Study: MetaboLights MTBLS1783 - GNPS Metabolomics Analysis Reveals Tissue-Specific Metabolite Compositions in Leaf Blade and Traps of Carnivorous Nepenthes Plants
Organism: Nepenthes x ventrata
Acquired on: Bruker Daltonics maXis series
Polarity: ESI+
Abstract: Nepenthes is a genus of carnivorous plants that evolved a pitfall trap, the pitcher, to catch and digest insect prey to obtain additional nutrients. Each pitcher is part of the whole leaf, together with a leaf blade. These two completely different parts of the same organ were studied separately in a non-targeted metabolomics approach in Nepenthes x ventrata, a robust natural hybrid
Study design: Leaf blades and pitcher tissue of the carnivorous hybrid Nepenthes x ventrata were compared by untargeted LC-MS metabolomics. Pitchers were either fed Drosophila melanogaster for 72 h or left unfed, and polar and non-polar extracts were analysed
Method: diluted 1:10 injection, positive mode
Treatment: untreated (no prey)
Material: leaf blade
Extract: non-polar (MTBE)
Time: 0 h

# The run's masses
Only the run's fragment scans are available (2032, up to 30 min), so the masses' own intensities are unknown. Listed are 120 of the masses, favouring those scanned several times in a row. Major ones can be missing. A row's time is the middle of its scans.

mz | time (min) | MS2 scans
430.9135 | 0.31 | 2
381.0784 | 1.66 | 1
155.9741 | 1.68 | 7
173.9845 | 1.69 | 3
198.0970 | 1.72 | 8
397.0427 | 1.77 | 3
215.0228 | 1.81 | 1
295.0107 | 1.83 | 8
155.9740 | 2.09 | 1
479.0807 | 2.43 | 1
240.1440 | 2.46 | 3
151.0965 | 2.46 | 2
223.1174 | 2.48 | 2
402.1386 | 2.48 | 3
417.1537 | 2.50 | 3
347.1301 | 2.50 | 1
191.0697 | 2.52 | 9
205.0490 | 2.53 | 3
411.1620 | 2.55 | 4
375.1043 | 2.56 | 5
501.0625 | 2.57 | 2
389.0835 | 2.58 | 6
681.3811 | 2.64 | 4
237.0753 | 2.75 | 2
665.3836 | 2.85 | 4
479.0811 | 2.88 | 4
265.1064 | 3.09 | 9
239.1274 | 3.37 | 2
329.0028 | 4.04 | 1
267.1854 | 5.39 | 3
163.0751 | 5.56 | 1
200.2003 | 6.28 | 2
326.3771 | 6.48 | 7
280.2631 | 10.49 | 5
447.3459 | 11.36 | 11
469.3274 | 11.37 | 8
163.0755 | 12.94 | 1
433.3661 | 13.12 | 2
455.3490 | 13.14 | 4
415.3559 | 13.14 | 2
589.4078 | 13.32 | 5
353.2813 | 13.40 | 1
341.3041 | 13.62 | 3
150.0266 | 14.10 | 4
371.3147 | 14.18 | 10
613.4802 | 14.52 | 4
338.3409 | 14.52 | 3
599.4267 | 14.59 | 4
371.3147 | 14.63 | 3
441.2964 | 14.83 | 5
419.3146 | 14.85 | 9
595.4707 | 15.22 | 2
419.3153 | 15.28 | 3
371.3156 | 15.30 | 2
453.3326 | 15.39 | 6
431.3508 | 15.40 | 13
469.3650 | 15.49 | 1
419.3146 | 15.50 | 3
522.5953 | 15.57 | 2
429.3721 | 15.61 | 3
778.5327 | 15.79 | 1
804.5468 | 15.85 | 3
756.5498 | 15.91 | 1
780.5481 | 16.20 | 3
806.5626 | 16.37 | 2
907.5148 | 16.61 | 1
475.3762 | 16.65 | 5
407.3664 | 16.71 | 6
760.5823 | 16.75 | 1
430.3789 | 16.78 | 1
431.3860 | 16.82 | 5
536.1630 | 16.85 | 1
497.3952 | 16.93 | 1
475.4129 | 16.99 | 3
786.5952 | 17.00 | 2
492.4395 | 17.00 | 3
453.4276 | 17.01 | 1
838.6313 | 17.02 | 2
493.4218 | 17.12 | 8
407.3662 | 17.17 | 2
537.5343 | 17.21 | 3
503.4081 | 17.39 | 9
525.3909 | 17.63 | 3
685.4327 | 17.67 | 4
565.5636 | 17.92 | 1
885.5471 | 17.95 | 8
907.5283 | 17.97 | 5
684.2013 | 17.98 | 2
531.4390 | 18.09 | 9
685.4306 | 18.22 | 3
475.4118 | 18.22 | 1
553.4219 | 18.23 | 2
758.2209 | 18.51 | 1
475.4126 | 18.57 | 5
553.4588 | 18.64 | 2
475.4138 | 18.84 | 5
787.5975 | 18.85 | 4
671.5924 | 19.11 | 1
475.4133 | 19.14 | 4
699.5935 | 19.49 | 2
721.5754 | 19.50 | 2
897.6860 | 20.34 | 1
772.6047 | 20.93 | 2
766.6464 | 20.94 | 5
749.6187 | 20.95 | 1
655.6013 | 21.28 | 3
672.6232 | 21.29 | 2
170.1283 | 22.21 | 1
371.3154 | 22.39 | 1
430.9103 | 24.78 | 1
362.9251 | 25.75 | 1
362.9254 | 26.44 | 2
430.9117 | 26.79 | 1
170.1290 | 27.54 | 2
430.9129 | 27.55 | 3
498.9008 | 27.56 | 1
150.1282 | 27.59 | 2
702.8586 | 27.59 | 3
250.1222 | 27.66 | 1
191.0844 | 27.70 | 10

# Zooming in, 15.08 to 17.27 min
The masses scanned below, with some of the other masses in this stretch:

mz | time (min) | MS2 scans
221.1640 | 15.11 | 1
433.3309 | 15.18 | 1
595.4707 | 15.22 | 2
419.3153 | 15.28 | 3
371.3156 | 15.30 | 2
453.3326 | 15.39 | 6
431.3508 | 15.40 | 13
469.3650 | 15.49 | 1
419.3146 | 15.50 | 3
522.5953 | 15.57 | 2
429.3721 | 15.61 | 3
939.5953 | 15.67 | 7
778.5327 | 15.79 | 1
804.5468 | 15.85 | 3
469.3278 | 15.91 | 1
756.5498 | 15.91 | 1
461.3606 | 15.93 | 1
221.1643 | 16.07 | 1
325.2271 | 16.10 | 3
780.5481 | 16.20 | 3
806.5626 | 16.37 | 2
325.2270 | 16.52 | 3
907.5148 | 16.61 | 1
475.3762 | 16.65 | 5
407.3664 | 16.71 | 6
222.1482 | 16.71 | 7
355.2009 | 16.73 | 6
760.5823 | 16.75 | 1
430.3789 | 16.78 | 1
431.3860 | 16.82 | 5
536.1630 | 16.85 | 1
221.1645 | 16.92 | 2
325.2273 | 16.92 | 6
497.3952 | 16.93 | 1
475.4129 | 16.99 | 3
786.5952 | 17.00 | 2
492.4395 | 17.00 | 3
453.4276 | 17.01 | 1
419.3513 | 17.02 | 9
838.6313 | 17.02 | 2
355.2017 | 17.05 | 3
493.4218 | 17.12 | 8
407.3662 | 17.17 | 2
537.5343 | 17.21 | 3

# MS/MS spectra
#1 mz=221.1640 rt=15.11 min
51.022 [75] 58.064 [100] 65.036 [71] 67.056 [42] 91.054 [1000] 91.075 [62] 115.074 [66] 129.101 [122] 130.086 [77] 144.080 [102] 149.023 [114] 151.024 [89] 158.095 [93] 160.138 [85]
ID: The ion is C13H21N2O+.
Assigned peaks: m/z 51.022 C4H3+ (loss of C9H18N2O) | m/z 58.064 C3H8N+ (loss of C10H13NO) | m/z 91.054 C7H7+ (loss of C6H14N2O) | m/z 129.101 C6H13N2O+ (loss of C7H8) | m/z 144.080 C10H10N+ | m/z 158.095 C11H12N+

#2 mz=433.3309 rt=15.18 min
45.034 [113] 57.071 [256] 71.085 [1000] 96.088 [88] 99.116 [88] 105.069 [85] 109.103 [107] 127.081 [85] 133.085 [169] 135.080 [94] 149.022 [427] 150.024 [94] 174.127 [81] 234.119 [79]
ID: The ion is C27H45O4+.
Assigned peaks: m/z 45.034 C2H5O+ | m/z 57.071 C4H9+ | m/z 71.085 C5H11+ | m/z 99.116 C7H15+ | m/z 105.069 C8H9+ | m/z 135.080 C9H11O+ | m/z 149.022 C8H5O3+

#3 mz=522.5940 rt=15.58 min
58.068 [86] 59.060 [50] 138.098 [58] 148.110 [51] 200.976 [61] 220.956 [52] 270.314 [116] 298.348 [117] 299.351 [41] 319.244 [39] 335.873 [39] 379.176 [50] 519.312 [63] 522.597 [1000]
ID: Tentative composition C36H76N+.

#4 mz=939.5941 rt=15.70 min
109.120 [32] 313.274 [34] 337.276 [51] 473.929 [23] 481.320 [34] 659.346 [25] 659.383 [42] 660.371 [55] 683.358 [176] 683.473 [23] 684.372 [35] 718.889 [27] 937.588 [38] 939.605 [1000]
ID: Tentative composition C51H88O13P+.

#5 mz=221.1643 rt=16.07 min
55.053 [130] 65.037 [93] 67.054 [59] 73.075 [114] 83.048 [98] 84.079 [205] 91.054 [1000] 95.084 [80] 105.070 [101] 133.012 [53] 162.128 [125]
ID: Likely formula C13H20N2O ([M+H]+, ion C13H21N2O+).
Assigned peaks: m/z 55.053 C4H7+ (loss of C9H14N2O) | m/z 65.037 C5H5+ (loss of C8H16N2O) | m/z 67.054 C5H7+ (loss of C8H14N2O) | m/z 73.075 C3H9N2+ (loss of C10H12O) | m/z 83.048 C5H7O+ (loss of C8H14N2) | m/z 84.079 C5H10N+ (loss of C8H11NO) | m/z 91.054 C7H7+ (loss of C6H14N2O) | m/z 95.084 C7H11+ (loss of C6H10N2O) | m/z 105.070 C8H9+ (loss of C5H12N2O) | m/z 162.128 C11H16N+ (loss of C2H5NO)
Candidates for C13H20N2O [M+H]+, with the chance of each: 6-phenylhexylurea, NC(=O)NCCCCCCc1ccccc1, p=20% | none of these, p=80%

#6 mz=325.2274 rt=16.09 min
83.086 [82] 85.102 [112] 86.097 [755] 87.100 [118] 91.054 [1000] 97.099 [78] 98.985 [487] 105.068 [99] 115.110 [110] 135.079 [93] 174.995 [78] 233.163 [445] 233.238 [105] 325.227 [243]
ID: Likely Denatonium, CC[N+](CC)(CC(=O)Nc1c(C)cccc1C)Cc1ccccc1 (C21H29N2O, [M]+).
Assigned peaks: m/z 83.086 C6H11+ | m/z 85.102 C6H13+ | m/z 86.097 C5H12N+ | m/z 91.054 C7H7+ benzyl/tropylium | m/z 115.110 C7H15O+ | m/z 135.079 C9H11O+ (loss of C12H18N2) | m/z 233.163 C14H21N2O+ (loss of C7H8) | m/z 325.227 C21H29N2O+ precursor
Candidates for C21H29N2O [M]+, with the chance of each: Denatonium, CC[N+](CC)(CC(=O)Nc1c(C)cccc1C)Cc1ccccc1, p=86% | none of these, p=14%

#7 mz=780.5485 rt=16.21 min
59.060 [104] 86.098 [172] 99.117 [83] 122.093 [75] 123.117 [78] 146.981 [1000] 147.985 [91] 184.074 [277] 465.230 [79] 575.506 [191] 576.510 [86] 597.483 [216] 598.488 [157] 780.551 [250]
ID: Tentatively the lipid PC 34:2 (C42H80NO8P, [M+Na]+).
Assigned peaks: m/z 99.117 C7H15+ | m/z 122.093 C6H13NNa+ | m/z 123.117 C9H15+ | m/z 146.981 C2H5NaO4P+ | m/z 598.488 C33H70NNaO4P+ (loss of C9H10O4) | m/z 780.551 C42H80NNaO8P+ precursor

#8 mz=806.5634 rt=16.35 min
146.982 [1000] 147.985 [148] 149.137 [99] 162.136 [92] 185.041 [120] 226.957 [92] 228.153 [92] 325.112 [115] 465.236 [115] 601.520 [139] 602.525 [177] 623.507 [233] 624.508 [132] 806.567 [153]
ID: Likely formula C44H82NO8P ([M+Na]+, ion C44H82NNaO8P+).
Assigned peaks: m/z 146.982 C2H5NaO4P+ | m/z 185.041 C6H10NaO5+ | m/z 465.236 C23H39NaO6P+ | m/z 806.567 C44H82NNaO8P+ precursor

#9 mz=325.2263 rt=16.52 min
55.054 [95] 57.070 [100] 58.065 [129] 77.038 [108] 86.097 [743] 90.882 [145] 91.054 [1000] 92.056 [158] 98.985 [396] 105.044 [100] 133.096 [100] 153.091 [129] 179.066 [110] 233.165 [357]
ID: Likely Denatonium, CC[N+](CC)(CC(=O)Nc1c(C)cccc1C)Cc1ccccc1 (C21H29N2O, [M]+). Class: Carboxylic acids and derivatives.
Assigned peaks: m/z 55.054 C4H7+ | m/z 57.070 C4H9+ | m/z 58.065 C3H8N+ | m/z 77.038 C6H5+ phenyl | m/z 86.097 C5H12N+ | m/z 91.054 C7H7+ benzyl/tropylium | m/z 105.044 C6H5N2+ | m/z 233.165 C14H21N2O+ (loss of C7H8)
Candidates for C21H29N2O [M]+, with the chance of each: Denatonium, CC[N+](CC)(CC(=O)Nc1c(C)cccc1C)Cc1ccccc1, p=85% | none of these, p=15%

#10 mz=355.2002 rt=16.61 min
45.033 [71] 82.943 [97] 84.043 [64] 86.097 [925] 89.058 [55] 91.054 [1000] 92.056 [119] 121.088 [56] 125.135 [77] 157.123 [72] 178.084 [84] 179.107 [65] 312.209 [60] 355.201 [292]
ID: Fragments with one fitting formula: 157.123 C9H17O2+, 91.054 C7H7+, 86.097 C5H12N+, 45.033 C2H5O+. Possible markers: 91.054 (benzyl or tropylium), 86.097 (leucine or isoleucine immonium).

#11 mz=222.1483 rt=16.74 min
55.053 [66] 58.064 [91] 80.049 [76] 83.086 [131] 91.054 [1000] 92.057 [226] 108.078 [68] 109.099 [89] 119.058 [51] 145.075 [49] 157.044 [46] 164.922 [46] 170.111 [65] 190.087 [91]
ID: The ion is C13H20NO2+.
Assigned peaks: m/z 55.053 C4H7+ (loss of C9H13NO2) | m/z 80.049 C5H6N+ (loss of C8H14O2) | m/z 83.086 C6H11+ (loss of C7H9NO2) | m/z 91.054 C7H7+ (loss of C6H13NO2)

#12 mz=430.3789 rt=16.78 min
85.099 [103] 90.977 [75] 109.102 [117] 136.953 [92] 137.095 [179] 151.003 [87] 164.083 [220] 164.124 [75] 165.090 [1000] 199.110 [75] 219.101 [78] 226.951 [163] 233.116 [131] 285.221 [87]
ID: Fragments with one fitting formula: 109.102 C8H13+. Formula candidates: C27H48N3O+, score 0.12.

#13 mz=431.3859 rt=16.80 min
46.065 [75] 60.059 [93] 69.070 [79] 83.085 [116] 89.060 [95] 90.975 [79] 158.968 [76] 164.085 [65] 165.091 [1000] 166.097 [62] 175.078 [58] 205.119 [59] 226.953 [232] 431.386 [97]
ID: The ion is C29H51O2+.
Assigned peaks: m/z 69.070 C5H9+ | m/z 83.085 C6H11+ | m/z 165.091 C10H13O2+ | m/z 431.386 C29H51O2+ precursor

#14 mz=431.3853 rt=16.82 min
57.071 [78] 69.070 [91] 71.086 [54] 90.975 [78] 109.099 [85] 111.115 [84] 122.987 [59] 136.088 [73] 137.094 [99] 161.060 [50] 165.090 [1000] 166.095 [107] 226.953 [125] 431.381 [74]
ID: The ion is C29H51O2+.
Assigned peaks: m/z 57.071 C4H9+ | m/z 69.070 C5H9+ | m/z 71.086 C5H11+ | m/z 165.090 C10H13O2+

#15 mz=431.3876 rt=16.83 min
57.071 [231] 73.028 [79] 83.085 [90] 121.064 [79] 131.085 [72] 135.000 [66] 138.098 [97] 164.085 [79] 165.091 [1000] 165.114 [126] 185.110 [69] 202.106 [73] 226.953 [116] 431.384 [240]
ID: The ion is C29H51O2+.
Assigned peaks: m/z 73.028 C3H5O2+ | m/z 83.085 C6H11+ | m/z 121.064 C8H9O+ | m/z 131.085 C10H11+ | m/z 165.091 C10H13O2+ | m/z 431.384 C29H51O2+ precursor

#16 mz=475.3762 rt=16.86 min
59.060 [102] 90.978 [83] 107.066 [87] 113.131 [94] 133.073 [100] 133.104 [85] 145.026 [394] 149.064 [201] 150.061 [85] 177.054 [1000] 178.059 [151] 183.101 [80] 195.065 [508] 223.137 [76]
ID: Likely formula C30H50O4 ([M+H]+, ion C30H51O4+).
Assigned peaks: m/z 113.131 C8H17+ | m/z 177.054 C10H9O3+ | m/z 183.101 C10H15O3+ | m/z 195.065 C10H11O4+
Candidates for C30H50O4 [M+H]+, with the chance of each: icosyl (E)-3-(4-hydroxy-3-methoxyphenyl)prop-2-enoate, CCCCCCCCCCCCCCCCCCCCOC(=O)C=Cc1ccc(O)c(OC)c1, p=21% | none of these, p=79%

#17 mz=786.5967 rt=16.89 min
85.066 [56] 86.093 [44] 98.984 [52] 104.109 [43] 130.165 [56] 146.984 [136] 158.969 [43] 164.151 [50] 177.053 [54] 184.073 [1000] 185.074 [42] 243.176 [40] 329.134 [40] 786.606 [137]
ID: The ion is C44H85NO8P+. Class: Glycerophospholipids.
Assigned peaks: m/z 98.984 H4O4P+ | m/z 146.984 C4H4O4P+ | m/z 158.969 CH4O7P+ | m/z 177.053 C10H9O3+ | m/z 184.073 C5H15NO4P+ | m/z 786.606 C44H85NO8P+ precursor

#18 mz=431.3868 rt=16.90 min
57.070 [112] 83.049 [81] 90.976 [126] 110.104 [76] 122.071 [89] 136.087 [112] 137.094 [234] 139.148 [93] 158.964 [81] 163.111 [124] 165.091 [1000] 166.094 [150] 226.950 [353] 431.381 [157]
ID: The ion is C29H51O2+.
Assigned peaks: m/z 57.070 C4H9+ | m/z 83.049 C5H7O+ | m/z 136.087 C9H12O+• | m/z 139.148 C10H19+ | m/z 163.111 C11H15O+ | m/z 165.091 C10H13O2+

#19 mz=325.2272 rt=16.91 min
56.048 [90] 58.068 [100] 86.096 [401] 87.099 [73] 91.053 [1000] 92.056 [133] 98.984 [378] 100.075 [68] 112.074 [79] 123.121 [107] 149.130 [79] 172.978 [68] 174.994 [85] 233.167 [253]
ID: The ion is C21H29N2O+. A better scan would help confirm this.
Assigned peaks: m/z 56.048 C3H6N+ | m/z 86.096 C5H12N+ | m/z 91.053 C7H7+ | m/z 100.075 C5H10NO+

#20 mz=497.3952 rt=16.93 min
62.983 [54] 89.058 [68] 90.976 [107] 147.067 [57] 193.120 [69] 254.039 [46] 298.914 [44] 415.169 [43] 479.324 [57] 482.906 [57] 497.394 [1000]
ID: The ion is C31H54NaO3+. This ion alone may not settle the call.

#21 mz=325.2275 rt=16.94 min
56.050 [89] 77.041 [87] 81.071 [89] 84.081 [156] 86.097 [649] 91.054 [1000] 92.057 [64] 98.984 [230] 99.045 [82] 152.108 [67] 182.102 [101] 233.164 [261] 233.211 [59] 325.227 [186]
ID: [M]+ of C21H29N2O. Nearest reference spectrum Denatonium, CC[N+](CC)(CC(=O)Nc1c(C)cccc1C)Cc1ccccc1; the fit is partial, so an isomer is as likely.
Assigned peaks: m/z 56.050 C3H6N+ | m/z 84.081 C5H10N+ | m/z 86.097 C5H12N+ | m/z 91.054 C7H7+ | m/z 233.164 C14H21N2O+ (loss of C7H8) | m/z 325.227 C21H29N2O+ precursor

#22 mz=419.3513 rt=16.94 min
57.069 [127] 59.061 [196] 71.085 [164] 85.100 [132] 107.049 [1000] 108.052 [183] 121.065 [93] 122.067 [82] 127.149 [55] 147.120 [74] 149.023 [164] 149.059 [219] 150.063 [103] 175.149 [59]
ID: Likely formula C27H46O3 ([M+H]+, ion C27H47O3+).
Assigned peaks: m/z 57.069 C4H9+ | m/z 71.085 C5H11+ | m/z 85.100 C6H13+ | m/z 107.049 C7H7O+ | m/z 121.065 C8H9O+ | m/z 149.059 C9H9O2+ | m/z 175.149 C13H19+
Candidates for C27H46O3 [M+H]+, with the chance of each: octadecyl 3-(4-hydroxyphenyl)propanoate, CCCCCCCCCCCCCCCCCCOC(=O)CCc1ccc(O)cc1, p=16% | none of these, p=84%

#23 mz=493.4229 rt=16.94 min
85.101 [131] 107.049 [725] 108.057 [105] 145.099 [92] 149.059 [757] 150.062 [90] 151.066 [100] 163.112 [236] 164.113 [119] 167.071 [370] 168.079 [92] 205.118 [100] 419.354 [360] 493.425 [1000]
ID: The ion is C31H57O4+. This ion alone may not settle the call.
Assigned peaks: m/z 85.101 C6H13+ | m/z 107.049 C7H7O+ | m/z 108.057 C7H8O+• | m/z 149.059 C9H9O2+ | m/z 163.112 C11H15O+ | m/z 168.079 C9H12O3+• | m/z 419.354 C27H47O3+ (loss of C4H10O) | m/z 493.425 C31H57O4+ precursor

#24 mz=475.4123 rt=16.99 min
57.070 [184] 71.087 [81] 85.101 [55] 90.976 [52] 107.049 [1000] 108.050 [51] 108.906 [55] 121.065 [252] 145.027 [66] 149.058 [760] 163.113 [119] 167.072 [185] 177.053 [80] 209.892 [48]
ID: [M+H]+ of C31H54O3; a weak lead is octadecyl 3-(3-tert-butyl-4-hydroxyphenyl)propanoate, CCCCCCCCCCCCCCCCCCOC(=O)CCc1ccc(O)c(C(C)(C)C)c1 or something close to it.
Assigned peaks: m/z 57.070 C4H9+ | m/z 85.101 C6H13+ | m/z 107.049 C7H7O+ | m/z 121.065 C8H9O+ | m/z 149.058 C9H9O2+
Candidates for C31H54O3 [M+H]+, with the chance of each: octadecyl 3-(3-tert-butyl-4-hydroxyphenyl)propanoate, CCCCCCCCCCCCCCCCCCOC(=O)CCc1ccc(O)c(C(C)(C)C)c1, p=40% | tetradecyl 3-(3,5-ditert-butyl-4-hydroxyphenyl)propanoate, CCCCCCCCCCCCCCOC(=O)CCc1cc(C(C)(C)C)c(O)c(C(C)(C)C)c1, p=4% | none of these, p=56%

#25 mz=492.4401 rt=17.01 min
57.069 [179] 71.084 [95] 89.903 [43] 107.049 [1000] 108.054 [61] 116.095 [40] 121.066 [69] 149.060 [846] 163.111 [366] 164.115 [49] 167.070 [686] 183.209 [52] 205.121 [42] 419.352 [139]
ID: Comes out with scan 24, and the two masses fit one molecule, C31H54O3, as [M+H]+ there and [M+NH4]+ here. [M+NH4]+ of C31H54O3; a weak lead is octadecyl 3-(3-tert-butyl-4-hydroxyphenyl)propanoate, CCCCCCCCCCCCCCCCCCOC(=O)CCc1ccc(O)c(C(C)(C)C)c1 or something close to it. Class: Fatty Acyls.
Assigned peaks: m/z 57.069 C4H9+ | m/z 71.084 C5H11+ | m/z 107.049 C7H7O+ | m/z 149.060 C9H9O2+ | m/z 163.111 C11H15O+ | m/z 167.070 C9H11O3+ | m/z 205.121 C13H17O2+ | m/z 419.352 C27H47O3+ (loss of C4H11N)

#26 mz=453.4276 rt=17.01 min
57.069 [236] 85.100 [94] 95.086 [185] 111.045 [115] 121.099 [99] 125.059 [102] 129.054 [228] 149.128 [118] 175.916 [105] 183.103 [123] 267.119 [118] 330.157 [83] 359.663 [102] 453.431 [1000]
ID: Fragments with one fitting formula: 111.045 C6H7O2+, 95.086 C7H11+, 85.100 C6H13+, 57.069 C4H9+. Formula candidates: C29H57O3+, score 0.44.

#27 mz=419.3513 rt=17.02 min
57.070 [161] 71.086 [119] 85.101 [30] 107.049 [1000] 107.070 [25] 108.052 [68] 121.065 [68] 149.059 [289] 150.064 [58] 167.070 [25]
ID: Likely formula C27H46O3 ([M+H]+, ion C27H47O3+).
Assigned peaks: m/z 57.070 C4H9+ | m/z 71.086 C5H11+ | m/z 107.049 C7H7O+ | m/z 121.065 C8H9O+ | m/z 149.059 C9H9O2+
Candidates for C27H46O3 [M+H]+, with the chance of each: octadecyl 3-(4-hydroxyphenyl)propanoate, CCCCCCCCCCCCCCCCCCOC(=O)CCc1ccc(O)cc1, p=29% | none of these, p=71%

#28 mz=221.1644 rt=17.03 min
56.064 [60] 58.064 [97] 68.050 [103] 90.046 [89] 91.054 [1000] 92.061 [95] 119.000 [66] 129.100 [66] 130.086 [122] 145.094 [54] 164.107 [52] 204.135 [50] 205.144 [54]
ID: Tentative composition C13H21N2O+.
Assigned peaks: m/z 58.064 C3H8N+ (loss of C10H13NO) | m/z 68.050 C4H6N+ (loss of C9H15NO) | m/z 91.054 C7H7+ (loss of C6H14N2O) | m/z 164.107 C10H14NO+ (loss of C3H7N)

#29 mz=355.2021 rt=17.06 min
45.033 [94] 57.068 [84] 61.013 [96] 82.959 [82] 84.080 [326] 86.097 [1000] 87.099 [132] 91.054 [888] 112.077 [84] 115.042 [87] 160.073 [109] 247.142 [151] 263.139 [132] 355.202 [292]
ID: The ion is C21H27N2O3+. A better scan would help confirm this.
Assigned peaks: m/z 45.033 C2H5O+ | m/z 84.080 C5H10N+ | m/z 86.097 C5H12N+ | m/z 91.054 C7H7+ | m/z 247.142 C14H19N2O2+ (loss of C7H8O) | m/z 263.139 C14H19N2O3+ (loss of C7H8) | m/z 355.202 C21H27N2O3+ precursor

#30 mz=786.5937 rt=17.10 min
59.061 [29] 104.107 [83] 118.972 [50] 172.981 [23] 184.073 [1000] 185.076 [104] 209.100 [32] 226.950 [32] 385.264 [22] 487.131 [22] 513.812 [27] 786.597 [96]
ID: The ion is C44H85NO8P+.
Assigned peaks: m/z 104.107 C5H14NO+ | m/z 184.073 C5H15NO4P+ | m/z 786.597 C44H85NO8P+ precursor

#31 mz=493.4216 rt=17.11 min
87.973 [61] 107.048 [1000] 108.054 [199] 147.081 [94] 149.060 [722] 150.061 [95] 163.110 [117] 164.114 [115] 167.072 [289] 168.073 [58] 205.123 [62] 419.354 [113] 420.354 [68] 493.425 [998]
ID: Tentative composition C31H57O4+. This ion alone may not settle the call.
Assigned peaks: m/z 107.048 C7H7O+ | m/z 147.081 C10H11O+ | m/z 149.060 C9H9O2+ | m/z 163.110 C11H15O+ | m/z 205.123 C13H17O2+ | m/z 493.425 C31H57O4+ precursor

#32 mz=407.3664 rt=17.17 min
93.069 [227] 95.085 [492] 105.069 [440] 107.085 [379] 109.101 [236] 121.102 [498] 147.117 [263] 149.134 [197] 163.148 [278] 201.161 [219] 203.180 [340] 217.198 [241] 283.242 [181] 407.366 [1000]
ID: The ion is C30H47+.
Assigned peaks: m/z 93.069 C7H9+ | m/z 95.085 C7H11+ | m/z 105.069 C8H9+ | m/z 107.085 C8H11+ | m/z 109.101 C8H13+ | m/z 121.102 C9H13+ | m/z 147.117 C11H15+ | m/z 163.148 C12H19+ | m/z 203.180 C15H23+ | m/z 283.242 C21H31+ (loss of C9H16) | m/z 407.366 C30H47+ precursor

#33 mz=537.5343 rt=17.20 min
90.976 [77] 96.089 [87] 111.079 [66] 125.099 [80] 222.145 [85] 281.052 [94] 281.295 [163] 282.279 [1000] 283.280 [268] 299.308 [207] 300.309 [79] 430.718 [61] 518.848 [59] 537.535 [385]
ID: [M+H]+ of C34H68N2O2; a weak lead is N-[2-(hexadecanoylamino)ethyl]hexadecanamide, CCCCCCCCCCCCCCCC(=O)NCCNC(=O)CCCCCCCCCCCCCCC or something close to it. A better scan would help confirm this.
Assigned peaks: m/z 111.079 C7H11O+ | m/z 281.295 C18H37N2+ | m/z 282.279 C18H36NO+ | m/z 537.535 C34H69N2O2+ precursor

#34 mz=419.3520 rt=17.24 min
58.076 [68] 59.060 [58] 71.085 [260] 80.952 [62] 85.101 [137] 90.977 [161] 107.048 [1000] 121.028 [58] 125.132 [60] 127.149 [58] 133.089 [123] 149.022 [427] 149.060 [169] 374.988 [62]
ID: Likely formula C27H46O3 ([M+H]+, ion C27H47O3+).
Assigned peaks: m/z 71.085 C5H11+ | m/z 85.101 C6H13+ | m/z 107.048 C7H7O+ | m/z 121.028 C7H5O2+ | m/z 125.132 C9H17+ | m/z 127.149 C9H19+ | m/z 149.060 C9H9O2+
Candidates for C27H46O3 [M+H]+, with the chance of each: octadecyl 3-(4-hydroxyphenyl)propanoate, CCCCCCCCCCCCCCCCCCOC(=O)CCc1ccc(O)cc1, p=34% | 3-(4-octadecoxyphenyl)propanoic acid, CCCCCCCCCCCCCCCCCCOc1ccc(CCC(=O)O)cc1, p=4% | none of these, p=62%

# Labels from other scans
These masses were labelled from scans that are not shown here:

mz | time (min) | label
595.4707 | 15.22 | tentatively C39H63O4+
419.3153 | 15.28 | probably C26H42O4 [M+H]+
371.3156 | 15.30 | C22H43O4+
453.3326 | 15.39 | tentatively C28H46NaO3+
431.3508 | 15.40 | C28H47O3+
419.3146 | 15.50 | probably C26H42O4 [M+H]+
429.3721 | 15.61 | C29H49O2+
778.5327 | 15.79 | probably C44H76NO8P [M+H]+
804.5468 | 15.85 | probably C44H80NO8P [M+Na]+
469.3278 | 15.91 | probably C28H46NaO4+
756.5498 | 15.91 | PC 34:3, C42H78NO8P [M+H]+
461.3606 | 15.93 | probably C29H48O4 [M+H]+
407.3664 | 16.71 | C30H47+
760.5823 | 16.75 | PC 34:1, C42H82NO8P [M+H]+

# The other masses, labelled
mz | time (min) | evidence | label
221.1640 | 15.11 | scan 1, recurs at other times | C13H21N2O+ (perhaps background, or a peak's tail)
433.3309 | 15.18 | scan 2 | C27H45O4+
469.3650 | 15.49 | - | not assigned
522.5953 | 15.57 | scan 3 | tentatively C36H76N+
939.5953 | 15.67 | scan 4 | tentatively C51H88O13P+
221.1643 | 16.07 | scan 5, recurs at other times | probably C13H20N2O [M+H]+ (perhaps background, or a peak's tail)
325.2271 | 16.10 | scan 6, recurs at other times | likely Denatonium, C21H29N2O [M]+, usually a lab contaminant (perhaps background, or a peak's tail)
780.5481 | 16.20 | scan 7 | tentatively PC 34:2, C42H80NO8P [M+Na]+
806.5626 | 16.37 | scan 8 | probably C44H82NO8P [M+Na]+
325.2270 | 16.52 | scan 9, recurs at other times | likely Denatonium, C21H29N2O [M]+, usually a lab contaminant (perhaps background, or a peak's tail)
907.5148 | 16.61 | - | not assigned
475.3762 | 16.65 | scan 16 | probably C30H50O4 [M+H]+
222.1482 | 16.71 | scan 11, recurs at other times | C13H20NO2+ (perhaps background, or a peak's tail)
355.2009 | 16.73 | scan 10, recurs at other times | not assigned (perhaps background, or a peak's tail)
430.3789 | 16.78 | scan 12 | not assigned
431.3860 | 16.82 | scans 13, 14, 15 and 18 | C29H51O2+
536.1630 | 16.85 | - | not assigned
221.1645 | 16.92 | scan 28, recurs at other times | tentatively C13H21N2O+ (perhaps background, or a peak's tail)
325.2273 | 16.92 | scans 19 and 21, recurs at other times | tentatively Denatonium or an isomer, C21H29N2O [M]+, usually a lab contaminant (perhaps background, or a peak's tail)
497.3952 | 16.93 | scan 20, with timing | probably [M+Na]+ of the molecule that gives 475.4129 (C31H54O3), usually a lab contaminant
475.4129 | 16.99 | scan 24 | tentatively octadecyl 3-(3-tert-butyl-4-hydroxyphenyl)propanoate or an isomer, C31H54O3 [M+H]+, usually a lab contaminant
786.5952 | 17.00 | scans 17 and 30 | C44H85NO8P+
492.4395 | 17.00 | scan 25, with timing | probably [M+NH4]+ of the molecule that gives 475.4129 (C31H54O3), usually a lab contaminant
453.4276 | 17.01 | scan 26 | not assigned
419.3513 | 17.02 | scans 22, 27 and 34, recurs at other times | probably C27H46O3 [M+H]+ (perhaps background, or a peak's tail)
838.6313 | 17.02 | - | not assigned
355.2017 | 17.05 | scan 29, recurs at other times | probably C21H27N2O3+ (perhaps background, or a peak's tail)
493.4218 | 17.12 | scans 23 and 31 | probably C31H57O4+
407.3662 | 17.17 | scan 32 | C30H47+
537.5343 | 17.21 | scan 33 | tentatively N-[2-(hexadecanoylamino)ethyl]hexadecanamide or an isomer, C34H68N2O2 [M+H]+, usually a lab contaminant

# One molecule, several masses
- At 16.99 min, 3 masses probably come from one molecule, tentatively octadecyl 3-(3-tert-butyl-4-hydroxyphenyl)propanoate or an isomer (C31H54O3), usually a lab contaminant: 475.4129 [M+H]+, 497.3952 [M+Na]+ and 492.4395 [M+NH4]+.